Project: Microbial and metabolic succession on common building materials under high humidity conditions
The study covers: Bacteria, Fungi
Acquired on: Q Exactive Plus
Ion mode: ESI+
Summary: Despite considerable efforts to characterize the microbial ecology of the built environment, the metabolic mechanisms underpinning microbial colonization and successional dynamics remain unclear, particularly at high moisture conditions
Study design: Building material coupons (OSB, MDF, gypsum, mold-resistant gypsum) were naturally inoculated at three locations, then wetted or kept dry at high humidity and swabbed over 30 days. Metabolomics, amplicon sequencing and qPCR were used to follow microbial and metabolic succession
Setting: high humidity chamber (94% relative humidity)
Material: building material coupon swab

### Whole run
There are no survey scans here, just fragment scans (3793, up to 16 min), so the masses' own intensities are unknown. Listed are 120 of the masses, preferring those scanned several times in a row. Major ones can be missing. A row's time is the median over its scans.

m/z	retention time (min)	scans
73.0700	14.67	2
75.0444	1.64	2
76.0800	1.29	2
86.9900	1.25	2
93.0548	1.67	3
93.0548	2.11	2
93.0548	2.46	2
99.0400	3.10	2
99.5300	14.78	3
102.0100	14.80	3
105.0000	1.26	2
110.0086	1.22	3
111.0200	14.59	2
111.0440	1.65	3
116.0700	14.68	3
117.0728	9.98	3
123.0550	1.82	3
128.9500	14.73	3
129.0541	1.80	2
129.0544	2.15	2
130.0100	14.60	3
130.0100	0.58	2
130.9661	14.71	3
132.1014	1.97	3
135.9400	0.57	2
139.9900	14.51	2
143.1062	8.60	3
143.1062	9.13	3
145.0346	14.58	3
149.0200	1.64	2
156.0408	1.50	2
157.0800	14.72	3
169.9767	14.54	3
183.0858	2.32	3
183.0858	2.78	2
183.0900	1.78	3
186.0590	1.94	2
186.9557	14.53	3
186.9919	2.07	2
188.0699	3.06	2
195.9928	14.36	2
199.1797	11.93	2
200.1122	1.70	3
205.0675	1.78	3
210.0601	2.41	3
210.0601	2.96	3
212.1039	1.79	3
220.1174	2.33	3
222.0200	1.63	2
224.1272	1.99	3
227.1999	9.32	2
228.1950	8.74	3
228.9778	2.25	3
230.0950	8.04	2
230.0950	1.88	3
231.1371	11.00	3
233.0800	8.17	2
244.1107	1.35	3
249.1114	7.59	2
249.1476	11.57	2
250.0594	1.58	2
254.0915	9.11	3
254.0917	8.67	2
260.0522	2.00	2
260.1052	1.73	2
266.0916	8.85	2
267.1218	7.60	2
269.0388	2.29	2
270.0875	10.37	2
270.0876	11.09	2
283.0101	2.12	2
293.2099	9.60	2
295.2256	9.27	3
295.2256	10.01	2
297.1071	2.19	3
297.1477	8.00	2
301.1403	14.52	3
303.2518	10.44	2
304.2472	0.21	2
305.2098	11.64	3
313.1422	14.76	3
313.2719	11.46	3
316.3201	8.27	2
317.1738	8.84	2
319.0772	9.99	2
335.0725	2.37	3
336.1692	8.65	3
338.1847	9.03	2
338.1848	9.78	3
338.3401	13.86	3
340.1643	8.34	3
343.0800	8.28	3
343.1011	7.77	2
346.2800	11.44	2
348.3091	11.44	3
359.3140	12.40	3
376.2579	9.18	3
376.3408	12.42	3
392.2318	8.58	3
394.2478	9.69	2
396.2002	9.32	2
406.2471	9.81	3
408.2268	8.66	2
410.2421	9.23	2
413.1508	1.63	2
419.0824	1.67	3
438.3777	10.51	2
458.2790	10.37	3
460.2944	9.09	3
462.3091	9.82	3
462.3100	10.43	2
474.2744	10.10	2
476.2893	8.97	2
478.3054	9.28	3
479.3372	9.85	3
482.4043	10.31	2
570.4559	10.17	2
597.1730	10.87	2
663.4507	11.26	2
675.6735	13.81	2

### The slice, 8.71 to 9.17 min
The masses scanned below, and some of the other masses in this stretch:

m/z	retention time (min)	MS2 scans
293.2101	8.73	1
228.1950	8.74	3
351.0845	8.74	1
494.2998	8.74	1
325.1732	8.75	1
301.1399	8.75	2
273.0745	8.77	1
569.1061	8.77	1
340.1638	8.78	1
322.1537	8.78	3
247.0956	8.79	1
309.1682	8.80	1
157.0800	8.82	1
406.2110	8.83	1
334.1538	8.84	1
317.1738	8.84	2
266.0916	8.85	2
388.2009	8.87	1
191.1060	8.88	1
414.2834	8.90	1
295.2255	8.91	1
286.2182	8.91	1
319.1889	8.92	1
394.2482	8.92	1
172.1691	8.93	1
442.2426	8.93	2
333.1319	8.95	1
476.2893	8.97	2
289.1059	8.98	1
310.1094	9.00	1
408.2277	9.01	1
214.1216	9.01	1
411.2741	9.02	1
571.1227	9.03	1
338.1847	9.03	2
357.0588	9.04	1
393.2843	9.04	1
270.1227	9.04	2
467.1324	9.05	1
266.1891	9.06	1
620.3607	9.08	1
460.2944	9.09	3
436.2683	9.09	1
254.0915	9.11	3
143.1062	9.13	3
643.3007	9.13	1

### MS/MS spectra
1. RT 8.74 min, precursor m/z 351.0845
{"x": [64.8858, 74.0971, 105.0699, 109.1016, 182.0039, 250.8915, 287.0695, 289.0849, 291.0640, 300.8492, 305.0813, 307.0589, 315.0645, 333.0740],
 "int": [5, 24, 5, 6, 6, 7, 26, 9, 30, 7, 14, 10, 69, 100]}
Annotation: Formula candidates: C12H19N2O8S+, score 0.36. Neutral losses: H2O to 333.0740, 2 H2O to 315.0645, C2H4O2 to 291.0640, CH2O2 + H2O to 287.0695. Small ions: 109.1016 C8H13+, 105.0699 C8H9+, 74.0971 C4H12N+.

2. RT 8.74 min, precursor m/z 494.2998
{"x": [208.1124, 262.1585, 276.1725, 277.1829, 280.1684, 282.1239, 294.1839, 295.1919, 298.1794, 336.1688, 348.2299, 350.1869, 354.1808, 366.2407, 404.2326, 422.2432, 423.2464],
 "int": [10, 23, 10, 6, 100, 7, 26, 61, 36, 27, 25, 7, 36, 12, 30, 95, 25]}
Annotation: Likely formula C29H39N3O4 ([M+H]+, ion C29H40N3O4+). (p = 0.95).
Fragment ions: m/z 208.1124 C15H14N+; m/z 262.1585 C19H20N+; m/z 280.1684 C19H22NO+; m/z 282.1239 C16H16N3O2+; m/z 294.1839 C20H24NO+; m/z 295.1919 C20H25NO+•; m/z 298.1794 C19H24NO2+; m/z 336.1688 C20H22N3O2+; m/z 348.2299 C21H32O4+•; m/z 350.1869 C21H24N3O2+; m/z 354.1808 C20H24N3O3+; m/z 366.2407 C24H32NO2+; m/z 404.2326 C25H30N3O2+ (loss of C4H10O2); m/z 422.2432 C25H32N3O3+ (loss of C4H8O)

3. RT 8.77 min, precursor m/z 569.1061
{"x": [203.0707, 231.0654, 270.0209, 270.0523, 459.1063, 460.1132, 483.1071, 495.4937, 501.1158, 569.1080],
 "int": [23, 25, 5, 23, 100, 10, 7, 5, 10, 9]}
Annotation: Formula candidates: C31H21O11+, score 0.55. Top candidate: [M+H]+ of C31H20O11. Under C31H21O11+: fragment formulas: 483.1071 C28H19O8+, 231.0654 C13H11O4+, 203.0707 C12H11O3+.

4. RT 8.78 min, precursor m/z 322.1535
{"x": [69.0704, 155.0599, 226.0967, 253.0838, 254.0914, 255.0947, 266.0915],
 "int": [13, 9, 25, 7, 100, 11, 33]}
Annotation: Composition C19H20N3O2+; not identified further. (p = 1.00). Class: Indoles and derivatives. Possibly formed in the source.
Fragment ions: m/z 69.0704 C5H9+; m/z 155.0599 C10H7N2+; m/z 226.0967 C13H12N3O+ (loss of C6H8O); m/z 254.0914 C14H12N3O2+ (loss of C5H8); m/z 266.0915 C15H12N3O2+ (loss of C4H8)

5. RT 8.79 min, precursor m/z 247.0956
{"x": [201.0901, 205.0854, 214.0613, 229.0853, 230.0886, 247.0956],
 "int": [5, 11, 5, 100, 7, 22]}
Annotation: Likely formula C14H14O4 ([M+H]+, ion C14H15O4+). (p = 0.98).
Fragment ions: m/z 201.0901 C13H13O2+ (loss of CH2O2); m/z 205.0854 C12H13O3+ (loss of C2H2O); m/z 229.0853 C14H13O3+ (loss of H2O); m/z 247.0956 C14H15O4+ (precursor)
Possible structures for C14H14O4 [M+H]+ (probability): 11% Torachrysone, COc1cc(O)c2c(O)c(C(C)=O)c(C)cc2c1; 9% COc1cc(OC)c2c(O)c(C(C)=O)ccc2c1 (in silico); 5% 1-(1-hydroxy-3,8-dimethoxynaphthalen-2-yl)ethanone, COc1cc2cccc(OC)c2c(O)c1C(C)=O; 75% something else

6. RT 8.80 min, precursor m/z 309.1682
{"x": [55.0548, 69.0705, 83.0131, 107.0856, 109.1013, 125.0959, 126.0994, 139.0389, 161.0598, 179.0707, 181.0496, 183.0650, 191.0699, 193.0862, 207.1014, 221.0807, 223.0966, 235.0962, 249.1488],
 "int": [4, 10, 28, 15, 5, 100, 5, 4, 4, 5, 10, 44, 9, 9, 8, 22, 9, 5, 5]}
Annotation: Likely formula C17H24O5 ([M+H]+, ion C17H25O5+). (p = 0.93).
Fragment ions: m/z 55.0548 C4H7+; m/z 69.0705 C5H9+; m/z 83.0131 C4H3O2+; m/z 107.0856 C8H11+; m/z 109.1013 C8H13+; m/z 125.0959 C8H13O+; m/z 139.0389 C7H7O3+; m/z 161.0598 C10H9O2+; m/z 179.0707 C10H11O3+; m/z 181.0496 C9H9O4+; m/z 183.0650 C9H11O4+; m/z 191.0699 C11H11O3+; m/z 193.0862 C11H13O3+; m/z 207.1014 C12H15O3+; m/z 221.0807 C12H13O4+ (loss of C5H12O); m/z 223.0966 C12H15O4+ (loss of C5H10O); m/z 235.0962 C13H15O4+ (loss of C4H10O); m/z 249.1488 C15H21O3+ (loss of C2H4O2)
Possible structures for C17H24O5 [M+H]+ (probability): 25% Neovasinin, CCC(C)C=C(C)C1OCc2c(oc(=O)c(C)c2O)C1(C)O; 9% Penpolonin E, CCC(C)C(O)C(C)=CC1(C)OCc2c1oc(=O)c(C)c2O; 66% something else

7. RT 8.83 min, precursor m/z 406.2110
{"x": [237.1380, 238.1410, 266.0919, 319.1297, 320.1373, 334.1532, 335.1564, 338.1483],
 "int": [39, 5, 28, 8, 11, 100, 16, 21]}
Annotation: Likely formula C24H27N3O3 ([M+H]+, ion C24H28N3O3+). (p = 0.99). Class: Indoles and derivatives.
Fragment ions: m/z 237.1380 C16H17N2+; m/z 266.0919 C15H12N3O2+; m/z 334.1532 C20H20N3O2+ (loss of C4H8O); m/z 338.1483 C19H20N3O3+ (loss of C5H8)

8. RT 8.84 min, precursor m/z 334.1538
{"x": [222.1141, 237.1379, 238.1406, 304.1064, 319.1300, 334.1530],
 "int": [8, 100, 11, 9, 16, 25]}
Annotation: Composition C20H20N3O2+; not identified further. Possibly formed in the source. (p = 0.97).
Fragment ions: m/z 237.1379 C16H17N2+ (loss of C4H3NO2); m/z 304.1064 C18H14N3O2+ (loss of C2H6); m/z 319.1300 C19H17N3O2+•; m/z 334.1530 C20H20N3O2+ (precursor)

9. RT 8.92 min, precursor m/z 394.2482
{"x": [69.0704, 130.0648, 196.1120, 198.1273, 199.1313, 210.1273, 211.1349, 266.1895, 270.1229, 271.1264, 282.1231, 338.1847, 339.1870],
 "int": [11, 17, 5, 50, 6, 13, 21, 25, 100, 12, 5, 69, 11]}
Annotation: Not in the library, but it fragments like echinulin (C=CC(C)(C)c1[nH]c2c(CC=C(C)C)cc(CC=C(C)C)cc2c1CC1NC(=O)C(C)NC1=O) offset by -68.0626 = -C5H8. Likely C24H31N3O2, observed as [M+H]+. Most simply a prenyl unit removed, position undetermined. The formula is firmer than the structure.
Fragment ions: m/z 130.0648 C9H8N+; m/z 196.1120 C14H14N+; m/z 198.1273 C14H16N+; m/z 210.1273 C15H16N+; m/z 211.1349 C15H17N+•; m/z 266.1895 C19H24N+; m/z 270.1229 C15H16N3O2+; m/z 282.1231 C16H16N3O2+; m/z 338.1847 C20H24N3O2+ (loss of C4H8)

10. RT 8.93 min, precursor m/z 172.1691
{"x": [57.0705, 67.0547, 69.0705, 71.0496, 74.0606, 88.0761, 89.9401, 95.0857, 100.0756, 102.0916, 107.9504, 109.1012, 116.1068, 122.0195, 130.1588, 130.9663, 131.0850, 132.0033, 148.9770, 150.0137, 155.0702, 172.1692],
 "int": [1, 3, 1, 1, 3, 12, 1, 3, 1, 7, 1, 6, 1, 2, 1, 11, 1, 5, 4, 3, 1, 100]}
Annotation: Likely formula C10H21NO ([M+H]+, ion C10H22NO+). (p = 0.95).
Fragment ions: m/z 57.0705 C4H9+; m/z 67.0547 C5H7+; m/z 69.0705 C5H9+; m/z 71.0496 C4H7O+; m/z 74.0606 C3H8NO+ (loss of C7H14); m/z 88.0761 C4H10NO+ (loss of C6H12); m/z 95.0857 C7H11+; m/z 100.0756 C5H10NO+ (loss of C5H12); m/z 102.0916 C5H12NO+ (loss of C5H10); m/z 109.1012 C8H13+; m/z 116.1068 C6H14NO+ (loss of C4H8); m/z 130.1588 C8H20N+ (loss of C2H2O); m/z 172.1692 C10H22NO+ (precursor)
Possible structures for C10H21NO [M+H]+ (probability): 19% Decanamide, CCCCCCCCCC(N)=O; 8% N,N-Dimethyloctanamide, CCCCCCCC(=O)N(C)C; 73% something else

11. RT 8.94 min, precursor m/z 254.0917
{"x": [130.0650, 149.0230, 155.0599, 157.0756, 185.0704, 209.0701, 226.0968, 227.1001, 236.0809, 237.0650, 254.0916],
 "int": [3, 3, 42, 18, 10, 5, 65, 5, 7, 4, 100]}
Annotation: Composition C14H12N3O2+; not identified further. (p = 1.00).
Fragment ions: m/z 130.0650 C9H8N+; m/z 155.0599 C10H7N2+ (loss of C4H5NO2); m/z 157.0756 C10H9N2+ (loss of C4H3NO2); m/z 185.0704 C11H9N2O+ (loss of C3H3NO); m/z 209.0701 C13H9N2O+ (loss of CH3NO); m/z 226.0968 C13H12N3O+ (loss of CO); m/z 236.0809 C14H10N3O+ (loss of H2O); m/z 237.0650 C14H9N2O2+ (loss of NH3); m/z 254.0916 C14H12N3O2+ (precursor)

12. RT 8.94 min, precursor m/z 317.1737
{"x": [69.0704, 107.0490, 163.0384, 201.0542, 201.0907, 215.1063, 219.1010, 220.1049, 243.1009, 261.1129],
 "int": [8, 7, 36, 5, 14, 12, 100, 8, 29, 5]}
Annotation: Likely formula C19H24O4 ([M+H]+, ion C19H25O4+). (p = 0.83).
Fragment ions: m/z 69.0704 C5H9+; m/z 107.0490 C7H7O+; m/z 163.0384 C9H7O3+; m/z 201.0542 C12H9O3+; m/z 201.0907 C13H13O2+; m/z 215.1063 C14H15O2+; m/z 219.1010 C13H15O3+ (loss of C6H10O); m/z 243.1009 C15H15O3+ (loss of C4H10O); m/z 261.1129 C15H17O4+ (loss of C4H8)

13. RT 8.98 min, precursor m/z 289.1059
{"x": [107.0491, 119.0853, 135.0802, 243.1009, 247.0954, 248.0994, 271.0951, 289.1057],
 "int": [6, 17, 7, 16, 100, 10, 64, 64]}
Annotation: Likely formula C16H16O5 ([M+H]+, ion C16H17O5+). (p = 0.95).
Fragment ions: m/z 107.0491 C7H7O+; m/z 119.0853 C9H11+; m/z 135.0802 C9H11O+; m/z 243.1009 C15H15O3+ (loss of CH2O2); m/z 247.0954 C14H15O4+ (loss of C2H2O); m/z 271.0951 C16H15O4+ (loss of H2O); m/z 289.1057 C16H17O5+ (precursor)
Possible structures for C16H16O5 [M+H]+ (probability): 7% COc1cc(O)cc2cc3c(c(O)c12)C(=O)CC(C)(O)C3; 4% Torosachrysone, COc1cc(O)c2c(O)c3c(cc2c1)CC(C)(O)CC3=O; 89% something else

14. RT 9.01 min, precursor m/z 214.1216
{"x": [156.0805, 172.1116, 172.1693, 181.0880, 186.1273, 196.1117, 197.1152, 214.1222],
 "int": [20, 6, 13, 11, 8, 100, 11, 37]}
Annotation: Likely formula C14H15NO ([M+H]+, ion C14H16NO+). (p = 0.89).
Fragment ions: m/z 156.0805 C11H10N+ (loss of C3H6O); m/z 172.1116 C12H14N+ (loss of C2H2O); m/z 181.0880 C13H11N+•; m/z 186.1273 C13H16N+ (loss of CO); m/z 196.1117 C14H14N+ (loss of H2O); m/z 214.1222 C14H16NO+ (precursor)
Possible structures for C14H15NO [M+H]+ (probability): 10% [6-[(1E)-3-methylbuta-1,3-dienyl]-1H-indol-3-yl]methanol, C=C(C)C=Cc1ccc2c(CO)c[nH]c2c1; 90% something else

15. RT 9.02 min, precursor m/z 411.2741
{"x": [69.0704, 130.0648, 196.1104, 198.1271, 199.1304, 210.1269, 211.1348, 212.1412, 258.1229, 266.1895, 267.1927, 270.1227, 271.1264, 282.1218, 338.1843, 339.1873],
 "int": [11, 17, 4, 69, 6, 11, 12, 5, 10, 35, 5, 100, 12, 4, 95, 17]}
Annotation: Best ion formula, uncertain: C24H35N4O2+. This ion alone may not settle the call. (p = 0.77).
Fragment ions: m/z 69.0704 C5H9+; m/z 130.0648 C9H8N+; m/z 198.1271 C14H16N+; m/z 210.1269 C15H16N+; m/z 211.1348 C15H17N+•; m/z 258.1229 C14H16N3O2+; m/z 266.1895 C19H24N+; m/z 270.1227 C15H16N3O2+; m/z 338.1843 C20H24N3O2+ (loss of C4H11N)

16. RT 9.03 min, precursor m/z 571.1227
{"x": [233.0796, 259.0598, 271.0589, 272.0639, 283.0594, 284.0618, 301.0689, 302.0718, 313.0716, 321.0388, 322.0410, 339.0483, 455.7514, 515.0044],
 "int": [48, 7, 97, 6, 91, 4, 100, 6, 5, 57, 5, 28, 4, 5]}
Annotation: Likely formula C31H22O11 ([M+H]+, ion C31H23O11+). (p = 0.78).
Fragment ions: m/z 233.0796 C13H13O4+; m/z 259.0598 C14H11O5+; m/z 271.0589 C15H11O5+; m/z 283.0594 C16H11O5+; m/z 301.0689 C16H13O6+; m/z 313.0716 C17H13O6+; m/z 339.0483 C18H11O7+

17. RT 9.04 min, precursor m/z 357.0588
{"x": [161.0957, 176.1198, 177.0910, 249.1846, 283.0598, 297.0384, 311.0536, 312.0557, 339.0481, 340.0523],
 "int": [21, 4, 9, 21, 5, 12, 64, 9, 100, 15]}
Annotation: Composition C18H13O8+; not identified further. (p = 0.96).
Fragment ions: m/z 283.0598 C16H11O5+ (loss of C2H2O3); m/z 297.0384 C16H9O6+ (loss of C2H4O2); m/z 311.0536 C17H11O6+ (loss of CH2O2); m/z 339.0481 C18H11O7+ (loss of H2O)

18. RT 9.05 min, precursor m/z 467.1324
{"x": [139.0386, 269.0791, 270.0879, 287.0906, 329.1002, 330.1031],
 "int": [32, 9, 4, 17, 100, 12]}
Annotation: Formula candidates: C17H27N2O11S+, score 0.20.

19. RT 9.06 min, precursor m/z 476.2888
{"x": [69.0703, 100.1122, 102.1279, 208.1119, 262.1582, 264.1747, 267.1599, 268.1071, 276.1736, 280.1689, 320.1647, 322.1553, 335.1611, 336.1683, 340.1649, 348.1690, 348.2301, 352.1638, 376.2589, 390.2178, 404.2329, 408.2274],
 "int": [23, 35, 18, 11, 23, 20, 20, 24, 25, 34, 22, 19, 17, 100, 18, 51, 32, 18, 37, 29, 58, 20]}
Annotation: Likely formula C29H37N3O3 ([M+H]+, ion C29H38N3O3+). (p = 0.98).
Fragment ions: m/z 69.0703 C5H9+; m/z 100.1122 C6H14N+; m/z 102.1279 C6H16N+; m/z 208.1119 C15H14N+; m/z 262.1582 C19H20N+; m/z 264.1747 C19H22N+; m/z 268.1071 C15H14N3O2+; m/z 276.1736 C20H22N+; m/z 280.1689 C19H22NO+; m/z 320.1647 C21H22NO2+; m/z 322.1553 C19H20N3O2+; m/z 335.1611 C20H21N3O2+•; m/z 340.1649 C19H22N3O3+; m/z 348.1690 C21H22N3O2+; m/z 348.2301 C24H30NO+; m/z 352.1638 C20H22N3O3+; m/z 376.2589 C21H34N3O3+; m/z 390.2178 C24H28N3O2+ (loss of C5H10O); m/z 404.2329 C25H30N3O2+ (loss of C4H8O); m/z 408.2274 C24H30N3O3+ (loss of C5H8)

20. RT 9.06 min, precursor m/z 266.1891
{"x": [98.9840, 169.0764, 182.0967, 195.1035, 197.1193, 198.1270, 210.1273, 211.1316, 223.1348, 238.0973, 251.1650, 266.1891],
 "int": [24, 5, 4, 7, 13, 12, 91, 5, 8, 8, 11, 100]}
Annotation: Composition C19H24N+; not identified further. Possibly formed in the source. (p = 0.99).
Fragment ions: m/z 182.0967 C13H12N+ (loss of C6H12); m/z 197.1193 C14H15N+•; m/z 198.1270 C14H16N+ (loss of C5H8); m/z 210.1273 C15H16N+ (loss of C4H8); m/z 266.1891 C19H24N+ (precursor)

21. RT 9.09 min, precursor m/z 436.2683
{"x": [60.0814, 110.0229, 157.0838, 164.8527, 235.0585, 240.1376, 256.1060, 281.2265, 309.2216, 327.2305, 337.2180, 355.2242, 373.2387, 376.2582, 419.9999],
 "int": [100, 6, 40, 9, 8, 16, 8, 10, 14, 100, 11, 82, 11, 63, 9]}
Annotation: Composition C24H38NO6+; not identified further. (p = 0.94).
Fragment ions: m/z 281.2265 C21H29+; m/z 309.2216 C22H29O+; m/z 327.2305 C22H31O2+; m/z 373.2387 C23H33O4+ (loss of CH5NO2)

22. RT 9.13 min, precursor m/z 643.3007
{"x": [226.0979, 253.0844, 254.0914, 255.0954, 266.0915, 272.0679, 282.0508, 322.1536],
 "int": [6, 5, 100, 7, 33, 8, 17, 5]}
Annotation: Tentatively C=CC(C)(C)c1[nH]c2ccccc2c1C=c1nc(O)c(=C)[nH]c1=O (C19H19N3O2, [2M+H]+). This ion alone may not settle the call. (p = 0.58).
Fragment ions: m/z 226.0979 C13H12N3O+; m/z 254.0914 C14H12N3O2+; m/z 266.0915 C15H12N3O2+; m/z 282.0508 C14H8N3O4+; m/z 322.1536 C19H20N3O2+

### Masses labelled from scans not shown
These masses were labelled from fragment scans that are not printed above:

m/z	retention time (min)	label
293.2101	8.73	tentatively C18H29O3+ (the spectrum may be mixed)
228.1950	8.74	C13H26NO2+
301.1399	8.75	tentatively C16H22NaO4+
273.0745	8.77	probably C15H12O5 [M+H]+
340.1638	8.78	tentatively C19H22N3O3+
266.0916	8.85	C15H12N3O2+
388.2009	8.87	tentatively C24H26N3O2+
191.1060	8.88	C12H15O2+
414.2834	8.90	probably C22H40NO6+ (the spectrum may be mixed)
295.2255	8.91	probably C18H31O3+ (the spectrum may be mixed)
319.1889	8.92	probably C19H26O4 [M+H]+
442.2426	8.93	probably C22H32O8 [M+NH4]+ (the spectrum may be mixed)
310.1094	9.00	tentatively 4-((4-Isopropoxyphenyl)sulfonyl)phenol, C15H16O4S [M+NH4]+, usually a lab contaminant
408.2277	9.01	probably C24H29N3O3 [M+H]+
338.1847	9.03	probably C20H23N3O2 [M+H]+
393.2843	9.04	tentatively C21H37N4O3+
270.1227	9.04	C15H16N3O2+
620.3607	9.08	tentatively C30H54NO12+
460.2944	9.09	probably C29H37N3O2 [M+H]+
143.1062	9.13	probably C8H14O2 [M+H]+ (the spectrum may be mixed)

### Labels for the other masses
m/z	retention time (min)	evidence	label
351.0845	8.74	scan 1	unknown
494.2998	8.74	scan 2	probably C29H39N3O4 [M+H]+
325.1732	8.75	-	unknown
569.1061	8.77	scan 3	unknown
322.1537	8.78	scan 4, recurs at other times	C19H20N3O2+ (perhaps background, or a peak's tail)
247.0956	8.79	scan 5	probably C14H14O4 [M+H]+
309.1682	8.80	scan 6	probably C17H24O5 [M+H]+
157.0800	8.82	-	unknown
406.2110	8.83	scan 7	probably C24H27N3O3 [M+H]+
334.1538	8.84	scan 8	probably C20H20N3O2+
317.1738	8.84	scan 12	probably C19H24O4 [M+H]+
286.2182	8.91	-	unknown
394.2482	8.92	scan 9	probably C24H31N3O2 [M+H]+
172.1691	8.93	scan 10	probably C10H21NO [M+H]+
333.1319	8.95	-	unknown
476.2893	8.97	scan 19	probably C29H37N3O3 [M+H]+
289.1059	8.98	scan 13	probably C16H16O5 [M+H]+
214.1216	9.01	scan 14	probably C14H15NO [M+H]+
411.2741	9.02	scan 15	tentatively C24H35N4O2+
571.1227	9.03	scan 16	probably C31H22O11 [M+H]+
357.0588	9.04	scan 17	C18H13O8+
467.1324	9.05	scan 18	unknown
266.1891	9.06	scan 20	C19H24N+
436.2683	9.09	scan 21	C24H38NO6+
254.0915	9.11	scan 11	C14H12N3O2+
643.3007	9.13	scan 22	tentatively C=CC(C)(C)c1[nH]c2ccccc2c1C=c1nc(O)c(=C)[nH]c1=O, C19H19N3O2 [2M+H]+